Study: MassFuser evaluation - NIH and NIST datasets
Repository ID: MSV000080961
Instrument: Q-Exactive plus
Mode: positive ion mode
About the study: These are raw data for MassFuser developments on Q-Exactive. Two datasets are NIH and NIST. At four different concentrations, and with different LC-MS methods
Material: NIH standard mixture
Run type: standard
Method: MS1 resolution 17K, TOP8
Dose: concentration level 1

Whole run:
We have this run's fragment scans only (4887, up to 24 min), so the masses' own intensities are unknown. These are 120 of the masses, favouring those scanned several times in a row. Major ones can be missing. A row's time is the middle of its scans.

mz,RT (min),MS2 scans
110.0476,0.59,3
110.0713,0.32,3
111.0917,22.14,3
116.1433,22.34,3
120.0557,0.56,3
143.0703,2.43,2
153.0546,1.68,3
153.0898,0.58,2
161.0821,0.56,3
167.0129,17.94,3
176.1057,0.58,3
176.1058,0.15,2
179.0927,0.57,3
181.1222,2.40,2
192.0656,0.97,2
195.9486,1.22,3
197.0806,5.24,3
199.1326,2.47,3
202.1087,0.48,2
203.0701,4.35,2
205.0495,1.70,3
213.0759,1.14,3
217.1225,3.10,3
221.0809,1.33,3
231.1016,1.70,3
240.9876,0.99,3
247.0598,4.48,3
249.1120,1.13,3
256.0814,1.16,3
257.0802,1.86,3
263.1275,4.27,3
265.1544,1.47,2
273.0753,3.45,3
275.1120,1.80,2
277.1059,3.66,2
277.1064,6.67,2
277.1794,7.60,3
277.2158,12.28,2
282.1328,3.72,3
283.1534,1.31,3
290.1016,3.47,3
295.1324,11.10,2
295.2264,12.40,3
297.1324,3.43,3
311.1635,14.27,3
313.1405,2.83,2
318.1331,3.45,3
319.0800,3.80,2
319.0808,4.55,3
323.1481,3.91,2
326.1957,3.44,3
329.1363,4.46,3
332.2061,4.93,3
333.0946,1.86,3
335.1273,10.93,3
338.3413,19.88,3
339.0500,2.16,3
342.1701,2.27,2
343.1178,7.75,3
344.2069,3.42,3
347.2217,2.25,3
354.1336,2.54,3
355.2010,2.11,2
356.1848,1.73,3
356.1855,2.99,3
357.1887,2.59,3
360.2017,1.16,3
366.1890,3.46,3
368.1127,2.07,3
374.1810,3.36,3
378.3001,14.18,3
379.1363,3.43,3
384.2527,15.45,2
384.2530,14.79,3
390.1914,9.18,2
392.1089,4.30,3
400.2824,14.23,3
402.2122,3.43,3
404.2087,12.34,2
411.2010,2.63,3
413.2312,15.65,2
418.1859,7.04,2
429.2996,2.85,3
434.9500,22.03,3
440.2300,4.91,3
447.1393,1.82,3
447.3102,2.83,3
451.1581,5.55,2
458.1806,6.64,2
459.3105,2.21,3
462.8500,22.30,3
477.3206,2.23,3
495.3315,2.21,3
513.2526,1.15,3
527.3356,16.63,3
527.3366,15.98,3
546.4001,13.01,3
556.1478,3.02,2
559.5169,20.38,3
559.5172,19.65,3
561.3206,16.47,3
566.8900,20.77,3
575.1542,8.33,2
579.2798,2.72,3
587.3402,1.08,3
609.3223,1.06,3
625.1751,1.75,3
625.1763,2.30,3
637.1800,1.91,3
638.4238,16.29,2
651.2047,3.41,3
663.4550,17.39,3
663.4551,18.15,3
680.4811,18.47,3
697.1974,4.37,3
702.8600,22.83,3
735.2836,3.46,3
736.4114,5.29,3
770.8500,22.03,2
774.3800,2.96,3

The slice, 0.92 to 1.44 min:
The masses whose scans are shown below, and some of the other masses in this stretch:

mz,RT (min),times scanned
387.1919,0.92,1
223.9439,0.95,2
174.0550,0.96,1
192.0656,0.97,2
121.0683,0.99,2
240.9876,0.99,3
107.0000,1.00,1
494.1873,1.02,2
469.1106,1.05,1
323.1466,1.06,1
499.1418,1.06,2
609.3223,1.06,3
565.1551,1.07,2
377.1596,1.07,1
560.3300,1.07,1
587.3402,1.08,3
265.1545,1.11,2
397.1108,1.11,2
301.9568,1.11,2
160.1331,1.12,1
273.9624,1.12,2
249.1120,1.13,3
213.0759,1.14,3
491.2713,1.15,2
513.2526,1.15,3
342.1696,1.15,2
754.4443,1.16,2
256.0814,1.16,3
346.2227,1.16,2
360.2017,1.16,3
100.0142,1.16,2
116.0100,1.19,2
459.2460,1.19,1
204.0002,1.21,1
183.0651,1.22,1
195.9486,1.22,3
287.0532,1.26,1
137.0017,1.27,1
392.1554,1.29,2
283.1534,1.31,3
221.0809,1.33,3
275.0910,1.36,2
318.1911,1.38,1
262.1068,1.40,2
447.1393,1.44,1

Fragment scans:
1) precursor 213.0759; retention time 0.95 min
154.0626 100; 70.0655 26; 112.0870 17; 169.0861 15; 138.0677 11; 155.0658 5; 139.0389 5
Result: Precursor loses CO2 to 169.0861. Low-mass fragments fit 70.0655 C4H8N+. Commonly read as 70.0655 (proline immonium), though other structures fit.

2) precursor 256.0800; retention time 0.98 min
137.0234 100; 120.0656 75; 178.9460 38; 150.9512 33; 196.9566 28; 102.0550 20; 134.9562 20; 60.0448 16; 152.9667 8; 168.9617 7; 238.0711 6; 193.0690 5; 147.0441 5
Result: [M+H]+ of C11H13NO6; a weak lead is methyl 2-[(2,3-dihydroxybenzoyl)amino]-3-hydroxypropanoate, COC(=O)C(CO)NC(=O)c1cccc(O)c1O or something close to it. Confidence 0.64.
Chance of each structure for C11H13NO6 [M+H]+: methyl 2-[(2,3-dihydroxybenzoyl)amino]-3-hydroxypropanoate, COC(=O)C(CO)NC(=O)c1cccc(O)c1O 0.28 | methyl 3-[(2,3-dihydroxybenzoyl)amino]-2-hydroxypropanoate, COC(=O)C(O)CNC(=O)c1cccc(O)c1O 0.05 | methyl 2-[(2,6-dihydroxybenzoyl)amino]-3-hydroxypropanoate, COC(=O)C(CO)NC(=O)c1c(O)cccc1O 0.04 | not listed 0.63
Fragment ions: 238.0711 C11H12NO5+ (loss of H2O) | 147.0441 C9H7O2+ | 137.0234 C7H5O3+ | 120.0656 C4H10NO3+ | 102.0550 C4H8NO2+ | 60.0448 C2H6NO+

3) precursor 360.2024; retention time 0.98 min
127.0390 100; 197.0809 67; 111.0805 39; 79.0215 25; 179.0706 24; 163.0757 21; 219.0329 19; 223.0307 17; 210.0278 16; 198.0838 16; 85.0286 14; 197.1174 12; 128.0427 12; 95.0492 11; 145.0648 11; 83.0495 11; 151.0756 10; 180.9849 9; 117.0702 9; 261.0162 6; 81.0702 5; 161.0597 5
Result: Tentative composition C17H30NO7+. This scan alone may not settle the call. Confidence 0.71.
Fragment ions: 197.1174 C11H17O3+ | 197.0809 C10H13O4+ | 179.0706 C10H11O3+ | 163.0757 C10H11O2+ | 161.0597 C10H9O2+ | 151.0756 C9H11O2+ | 145.0648 C10H9O+ | 127.0390 C6H7O3+ | 117.0702 C9H9+ | 111.0805 C7H11O+ | 95.0492 C6H7O+ | 85.0286 C4H5O2+ | 83.0495 C5H7O+ | 81.0702 C6H9+

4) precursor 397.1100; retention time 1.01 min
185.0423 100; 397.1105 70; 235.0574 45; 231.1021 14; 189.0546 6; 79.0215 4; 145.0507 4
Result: [M+Na]+ of C16H22O10; a weak lead is 1-O-(3,4,5-Trimethoxybenzoyl)-b-D-glucopyranoside, COc1cc(C(=O)OC2OC(CO)C(O)C(O)C2O)cc(OC)c1OC or something close to it. Confidence 0.55.
Fragment ions: 397.1105 C16H22NaO10+ precursor | 235.0574 C10H12NaO5+ | 231.1021 C14H15O3+ | 189.0546 C11H9O3+ | 185.0423 C6H10NaO5+

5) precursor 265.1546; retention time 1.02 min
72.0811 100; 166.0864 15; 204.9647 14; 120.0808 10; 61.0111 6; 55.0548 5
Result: Likely Valylphenylalanine, CC(C)C(N)C(=O)NC(Cc1ccccc1)C(=O)O or a close isomer (C14H20N2O3, [M+H]+). Confidence 0.76.
Fragment ions: 166.0864 C9H12NO2+ (loss of C5H9NO) | 120.0808 C8H10N+ | 72.0811 C4H10N+ | 55.0548 C4H7+

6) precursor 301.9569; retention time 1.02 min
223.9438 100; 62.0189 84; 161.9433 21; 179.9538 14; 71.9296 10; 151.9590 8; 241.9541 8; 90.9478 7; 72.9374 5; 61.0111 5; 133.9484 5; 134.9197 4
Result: Reads as inorganic or metal-containing ion. Confidence 0.80.

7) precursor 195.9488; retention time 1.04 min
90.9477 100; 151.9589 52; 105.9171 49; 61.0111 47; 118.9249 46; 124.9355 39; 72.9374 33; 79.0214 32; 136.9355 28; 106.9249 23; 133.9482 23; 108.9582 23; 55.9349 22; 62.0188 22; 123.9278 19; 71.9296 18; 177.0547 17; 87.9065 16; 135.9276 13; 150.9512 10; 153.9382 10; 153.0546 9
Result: Reads as inorganic or metal-containing ion. Confidence 0.80.

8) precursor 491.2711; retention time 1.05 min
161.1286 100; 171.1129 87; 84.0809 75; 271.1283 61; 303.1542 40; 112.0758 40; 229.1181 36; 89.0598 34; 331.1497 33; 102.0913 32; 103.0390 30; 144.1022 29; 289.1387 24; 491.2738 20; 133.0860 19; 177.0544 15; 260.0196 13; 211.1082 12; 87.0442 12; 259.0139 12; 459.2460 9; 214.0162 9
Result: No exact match. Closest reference: arthrobactin, CC(=O)N(O)CCCCCNC(=O)CC(O)(CC(=O)NCCCCCN(O)C(C)=O)C(=O)O ([M+H]+ 477.2555), shifted by +14.0157 (+CH2). Likely C21H38N4O9, observed as [M+H]+. The formula is firmer than the structure.
Fragment ions: 491.2738 C21H39N4O9+ precursor | 459.2460 C20H35N4O8+ (loss of CH4O) | 331.1497 C14H23N2O7+ | 303.1542 C13H23N2O6+ | 289.1387 C12H21N2O6+ | 271.1283 C12H19N2O5+ | 229.1181 C10H17N2O4+ | 211.1082 C10H15N2O3+ | 171.1129 C8H15N2O2+ | 161.1286 C7H17N2O2+ | 144.1022 C7H14NO2+ | 112.0758 C6H10NO+ | 102.0913 C5H12NO+ | 84.0809 C5H10N+

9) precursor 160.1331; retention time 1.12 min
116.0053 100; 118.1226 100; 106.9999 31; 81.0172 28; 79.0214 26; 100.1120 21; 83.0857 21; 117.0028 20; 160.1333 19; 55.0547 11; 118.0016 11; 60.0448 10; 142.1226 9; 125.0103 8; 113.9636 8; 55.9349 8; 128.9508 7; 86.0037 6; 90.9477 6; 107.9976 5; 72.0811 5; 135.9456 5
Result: Composition C8H18NO2+; not identified further. Much of the strong signal is not assigned to this ion.

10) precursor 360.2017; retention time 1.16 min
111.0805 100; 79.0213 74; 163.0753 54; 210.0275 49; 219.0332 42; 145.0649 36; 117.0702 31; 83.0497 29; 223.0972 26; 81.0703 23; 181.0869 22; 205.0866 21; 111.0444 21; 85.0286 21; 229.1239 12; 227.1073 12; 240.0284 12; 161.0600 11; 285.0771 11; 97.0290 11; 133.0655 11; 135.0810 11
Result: Composition C17H30NO7+; not identified further. Confidence 0.94.
Fragment ions: 227.1073 C15H15O2+ | 181.0869 C10H13O3+ | 163.0753 C10H11O2+ | 161.0600 C10H9O2+ | 145.0649 C10H9O+ | 135.0810 C9H11O+ | 133.0655 C9H9O+ | 117.0702 C9H9+ | 111.0805 C7H11O+ | 111.0444 C6H7O2+ | 97.0290 C5H5O2+ | 85.0286 C4H5O2+ | 83.0497 C5H7O+ | 81.0703 C6H9+

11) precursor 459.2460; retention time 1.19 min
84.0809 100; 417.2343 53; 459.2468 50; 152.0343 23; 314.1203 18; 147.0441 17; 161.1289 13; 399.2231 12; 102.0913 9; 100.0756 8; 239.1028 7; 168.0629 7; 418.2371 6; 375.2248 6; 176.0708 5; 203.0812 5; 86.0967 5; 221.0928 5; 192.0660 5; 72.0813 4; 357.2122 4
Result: Composition C20H35N4O8+; not identified further. Confidence 0.99. Likely class: Fatty Acyls.
Fragment ions: 459.2468 C20H35N4O8+ precursor | 417.2343 C18H33N4O7+ (loss of C2H2O) | 399.2231 C18H31N4O6+ (loss of C2H4O2) | 375.2248 C16H31N4O6+ (loss of C4H4O2) | 357.2122 C16H29N4O5+ | 239.1028 C11H15N2O4+ | 221.0928 C11H13N2O3+ | 203.0812 C11H11N2O2+ | 192.0660 C10H10NO3+ | 176.0708 C10H10NO2+ | 161.1289 C7H17N2O2+ | 152.0343 C7H6NO3+ | 147.0441 C9H7O2+ | 102.0913 C5H12NO+ | 100.0756 C5H10NO+ | 86.0967 C5H12N+ | 84.0809 C5H10N+ | 72.0813 C4H10N+

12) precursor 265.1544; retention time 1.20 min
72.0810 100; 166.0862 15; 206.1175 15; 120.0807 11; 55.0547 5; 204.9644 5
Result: Likely Valylphenylalanine, CC(C)C(N)C(=O)NC(Cc1ccccc1)C(=O)O or a close isomer (C14H20N2O3, [M+H]+). Confidence 0.76. Likely class: Carboxylic acids and derivatives.
Fragment ions: 206.1175 C12H16NO2+ (loss of C2H5NO) | 166.0862 C9H12NO2+ (loss of C5H9NO) | 120.0807 C8H10N+ | 72.0810 C4H10N+ | 55.0547 C4H7+

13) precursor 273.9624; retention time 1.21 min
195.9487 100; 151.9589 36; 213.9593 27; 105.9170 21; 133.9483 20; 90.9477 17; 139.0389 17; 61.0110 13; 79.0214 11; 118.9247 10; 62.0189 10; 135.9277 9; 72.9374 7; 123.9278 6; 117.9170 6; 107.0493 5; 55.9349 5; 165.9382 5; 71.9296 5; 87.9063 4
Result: Reads as inorganic or metal-containing ion. Confidence 0.80.

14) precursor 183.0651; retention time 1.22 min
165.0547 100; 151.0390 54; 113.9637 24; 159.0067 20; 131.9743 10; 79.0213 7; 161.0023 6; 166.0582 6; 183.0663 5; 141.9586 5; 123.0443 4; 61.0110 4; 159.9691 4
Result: Ion C9H11O4+, likely [M+H]+ of C9H10O4; structure open. Confidence 0.93.
Fragment ions: 183.0663 C9H11O4+ precursor | 165.0547 C9H9O3+ (loss of H2O) | 151.0390 C8H7O3+ (loss of CH4O) | 123.0443 C7H7O2+ (loss of C2H4O2)

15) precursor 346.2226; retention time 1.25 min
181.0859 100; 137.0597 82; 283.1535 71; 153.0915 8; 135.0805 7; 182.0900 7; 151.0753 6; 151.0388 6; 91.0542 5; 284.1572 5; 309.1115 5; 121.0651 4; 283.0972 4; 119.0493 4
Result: Tentative composition C17H32NO6+. The call may need more than this one scan. Confidence 0.66.
Fragment ions: 283.1535 C15H23O5+ | 181.0859 C10H13O3+ | 153.0915 C9H13O2+ | 151.0753 C9H11O2+ | 151.0388 C8H7O3+ | 137.0597 C8H9O2+ | 135.0805 C9H11O+ | 121.0651 C8H9O+ | 119.0493 C8H7O+ | 91.0542 C7H7+

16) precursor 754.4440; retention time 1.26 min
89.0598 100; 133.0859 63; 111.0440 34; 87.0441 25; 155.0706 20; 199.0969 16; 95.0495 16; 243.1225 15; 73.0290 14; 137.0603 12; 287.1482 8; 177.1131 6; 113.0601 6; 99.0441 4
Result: Low-mass fragments fit 155.0706 C8H11O3+, 137.0603 C8H9O2+, 113.0601 C6H9O2+, 95.0495 C6H7O+, 89.0598 C4H9O2+, 87.0441 C4H7O2+, 73.0290 C3H5O2+. Commonly read as 89.0598 (polyethylene glycol unit), though other structures fit. Tentative formulas, best first: C32H68NO18+ 0.16.

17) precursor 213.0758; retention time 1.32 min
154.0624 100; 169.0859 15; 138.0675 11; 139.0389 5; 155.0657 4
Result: Level 2: 3,4,5-Trimethoxybenzoic acid | C10H12O5 | [M+H]+ | O(C)c1c(OC)cc(C(=O)O)cc1OC.
Fragment ions: 169.0859 C9H13O3+ (loss of CO2) | 154.0624 C8H10O3+• | 139.0389 C7H7O3+ (loss of C3H6O2) | 138.0675 C8H10O2+•

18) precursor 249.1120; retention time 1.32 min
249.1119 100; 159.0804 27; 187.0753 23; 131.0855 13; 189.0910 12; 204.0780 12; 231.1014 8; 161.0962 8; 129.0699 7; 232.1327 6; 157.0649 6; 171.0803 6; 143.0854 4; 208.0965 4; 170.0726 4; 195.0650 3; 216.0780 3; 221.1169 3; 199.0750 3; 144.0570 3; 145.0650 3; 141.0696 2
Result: Composition C14H17O4+; not identified further. Confidence 1.00.
Fragment ions: 249.1119 C14H17O4+ precursor | 231.1014 C14H15O3+ (loss of H2O) | 221.1169 C13H17O3+ (loss of CO) | 216.0780 C13H12O3+• | 204.0780 C12H12O3+• | 199.0750 C13H11O2+ | 195.0650 C10H11O4+ (loss of C4H6) | 189.0910 C12H13O2+ (loss of C2H4O2) | 187.0753 C12H11O2+ (loss of C2H6O2) | 171.0803 C12H11O+ (loss of C2H6O3) | 170.0726 C12H10O+• | 161.0962 C11H13O+ (loss of C3H4O3) | 159.0804 C11H11O+ (loss of C3H6O3) | 157.0649 C11H9O+ (loss of C3H8O3) | 145.0650 C10H9O+ | 144.0570 C10H8O+• | 143.0854 C11H11+ | 141.0696 C11H9+ | 131.0855 C10H11+ | 129.0699 C10H9+

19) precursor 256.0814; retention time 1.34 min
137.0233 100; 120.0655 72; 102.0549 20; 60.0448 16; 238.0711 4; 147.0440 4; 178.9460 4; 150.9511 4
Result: Neutral formula C11H13NO6 ([M+H]+); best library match methyl 2-[(2,3-dihydroxybenzoyl)amino]-3-hydroxypropanoate, SMILES COC(=O)C(CO)N=C(O)c1cccc(O)c1O.
Fragment ions: 238.0711 C11H12NO5+ (loss of H2O) | 137.0233 C7H5O3+ | 120.0655 C4H10NO3+ | 102.0549 C4H8NO2+ | 60.0448 C2H6NO+

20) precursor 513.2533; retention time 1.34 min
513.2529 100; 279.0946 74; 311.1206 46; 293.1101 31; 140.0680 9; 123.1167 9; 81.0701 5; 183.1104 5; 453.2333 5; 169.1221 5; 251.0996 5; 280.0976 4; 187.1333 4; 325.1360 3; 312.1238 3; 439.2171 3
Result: This mass peaks at the same time as that of scan 8, and the two masses fit one molecule, C21H38N4O9, as [M+H]+ there and [M+Na]+ here. The ion is then C21H38N4NaO9+.
Chance of each structure for C21H38N4O9 [M+Na]+: COC(=O)C(O)(CC(=O)NCCCCCN(O)C(C)=O)CC(=O)NCCCCCN(O)C(C)=O (in silico) 0.18 | not listed 0.82
Fragment ions: 513.2529 C21H38N4NaO9+ precursor | 187.1333 C10H19O3+ | 183.1104 C7H16N2NaO2+ | 169.1221 C10H17O2+ | 140.0680 C5H11NNaO2+ | 123.1167 C9H15+ | 81.0701 C6H9+

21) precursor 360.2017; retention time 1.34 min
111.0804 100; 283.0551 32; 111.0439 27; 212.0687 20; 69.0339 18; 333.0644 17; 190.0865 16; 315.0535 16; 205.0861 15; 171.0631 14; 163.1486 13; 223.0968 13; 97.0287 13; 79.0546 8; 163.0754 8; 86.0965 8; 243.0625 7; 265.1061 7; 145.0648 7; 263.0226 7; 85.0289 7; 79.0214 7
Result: Ion C17H30NO7+, likely [M+NH4]+ of C17H26O7; structure open. This scan alone may not settle the call. Confidence 0.88.
Fragment ions: 265.1061 C14H17O5+ | 212.0687 C10H12O5+• | 190.0865 C11H12NO2+ | 163.1486 C12H19+ | 163.0754 C10H11O2+ | 145.0648 C10H9O+ | 111.0804 C7H11O+ | 111.0439 C6H7O2+ | 97.0287 C5H5O2+ | 85.0289 C4H5O2+ | 79.0546 C6H7+ | 69.0339 C4H5O+

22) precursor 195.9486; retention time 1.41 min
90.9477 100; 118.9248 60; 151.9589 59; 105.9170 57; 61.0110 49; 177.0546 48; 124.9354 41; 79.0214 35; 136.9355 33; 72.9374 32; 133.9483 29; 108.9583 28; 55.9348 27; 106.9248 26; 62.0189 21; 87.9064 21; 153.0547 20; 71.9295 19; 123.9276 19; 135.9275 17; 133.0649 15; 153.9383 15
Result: Reads as inorganic or metal-containing ion. Confidence 0.80.

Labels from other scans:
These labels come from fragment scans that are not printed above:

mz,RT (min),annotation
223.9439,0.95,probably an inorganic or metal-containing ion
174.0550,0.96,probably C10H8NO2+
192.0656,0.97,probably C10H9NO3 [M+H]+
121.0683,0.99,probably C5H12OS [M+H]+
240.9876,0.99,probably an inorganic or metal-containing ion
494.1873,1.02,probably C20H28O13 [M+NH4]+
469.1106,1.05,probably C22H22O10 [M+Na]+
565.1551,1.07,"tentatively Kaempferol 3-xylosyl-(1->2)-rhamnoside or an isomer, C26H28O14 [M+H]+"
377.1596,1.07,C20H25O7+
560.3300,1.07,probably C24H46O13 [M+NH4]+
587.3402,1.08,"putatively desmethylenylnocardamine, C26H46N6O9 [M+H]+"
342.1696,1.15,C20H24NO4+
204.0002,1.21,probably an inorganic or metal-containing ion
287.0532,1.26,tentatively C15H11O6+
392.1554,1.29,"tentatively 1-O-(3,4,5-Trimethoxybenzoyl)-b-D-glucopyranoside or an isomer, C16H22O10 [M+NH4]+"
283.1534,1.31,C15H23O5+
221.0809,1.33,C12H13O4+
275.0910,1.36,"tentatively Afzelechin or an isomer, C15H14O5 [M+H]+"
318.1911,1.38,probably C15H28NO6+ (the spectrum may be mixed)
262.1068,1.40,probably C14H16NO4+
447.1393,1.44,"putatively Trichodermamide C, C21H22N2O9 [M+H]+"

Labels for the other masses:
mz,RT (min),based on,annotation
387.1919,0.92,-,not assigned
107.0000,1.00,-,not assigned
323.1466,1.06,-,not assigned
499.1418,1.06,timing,probably [M+Na]+ of the molecule that gives 494.1873 (C20H28O13)
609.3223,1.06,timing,probably [M+Na]+ of the molecule that gives 587.3402 (putatively desmethylenylnocardamine)
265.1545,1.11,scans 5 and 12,"likely Valylphenylalanine or an isomer, C14H20N2O3 [M+H]+"
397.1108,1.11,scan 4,"tentatively 1-O-(3,4,5-Trimethoxybenzoyl)-b-D-glucopyranoside or an isomer, C16H22O10 [M+Na]+"
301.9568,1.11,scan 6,probably an inorganic or metal-containing ion
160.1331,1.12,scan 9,probably C8H18NO2+ (the spectrum may be mixed)
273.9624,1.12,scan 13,probably an inorganic or metal-containing ion
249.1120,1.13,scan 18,C14H17O4+
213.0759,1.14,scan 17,"putatively 3,4,5-Trimethoxybenzoic acid, C10H12O5 [M+H]+"
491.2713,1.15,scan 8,probably C21H38N4O9 [M+H]+
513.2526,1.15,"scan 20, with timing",probably [M+Na]+ of the molecule that gives 491.2713 (C21H38N4O9)
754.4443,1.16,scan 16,not assigned
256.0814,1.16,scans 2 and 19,"putatively methyl 2-[(2,3-dihydroxybenzoyl)amino]-3-hydroxypropanoate, C11H13NO6 [M+H]+"
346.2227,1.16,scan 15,tentatively C17H32NO6+
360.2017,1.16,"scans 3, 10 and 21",probably C17H26O7 [M+NH4]+
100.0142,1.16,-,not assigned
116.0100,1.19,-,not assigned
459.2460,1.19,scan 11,C20H35N4O8+
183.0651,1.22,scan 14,probably C9H10O4 [M+H]+
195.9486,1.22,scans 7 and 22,probably an inorganic or metal-containing ion
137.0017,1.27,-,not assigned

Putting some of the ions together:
- At 1.02 min, 2 masses probably come from one molecule, C20H28O13: 494.1873 [M+NH4]+ and 499.1418 [M+Na]+.
- At 1.08 min, 2 masses probably come from one molecule, putatively desmethylenylnocardamine (C26H46N6O9): 587.3402 [M+H]+ and 609.3223 [M+Na]+.
- At 1.15 min, 2 masses probably come from one molecule, C21H38N4O9: 491.2713 [M+H]+ and 513.2526 [M+Na]+.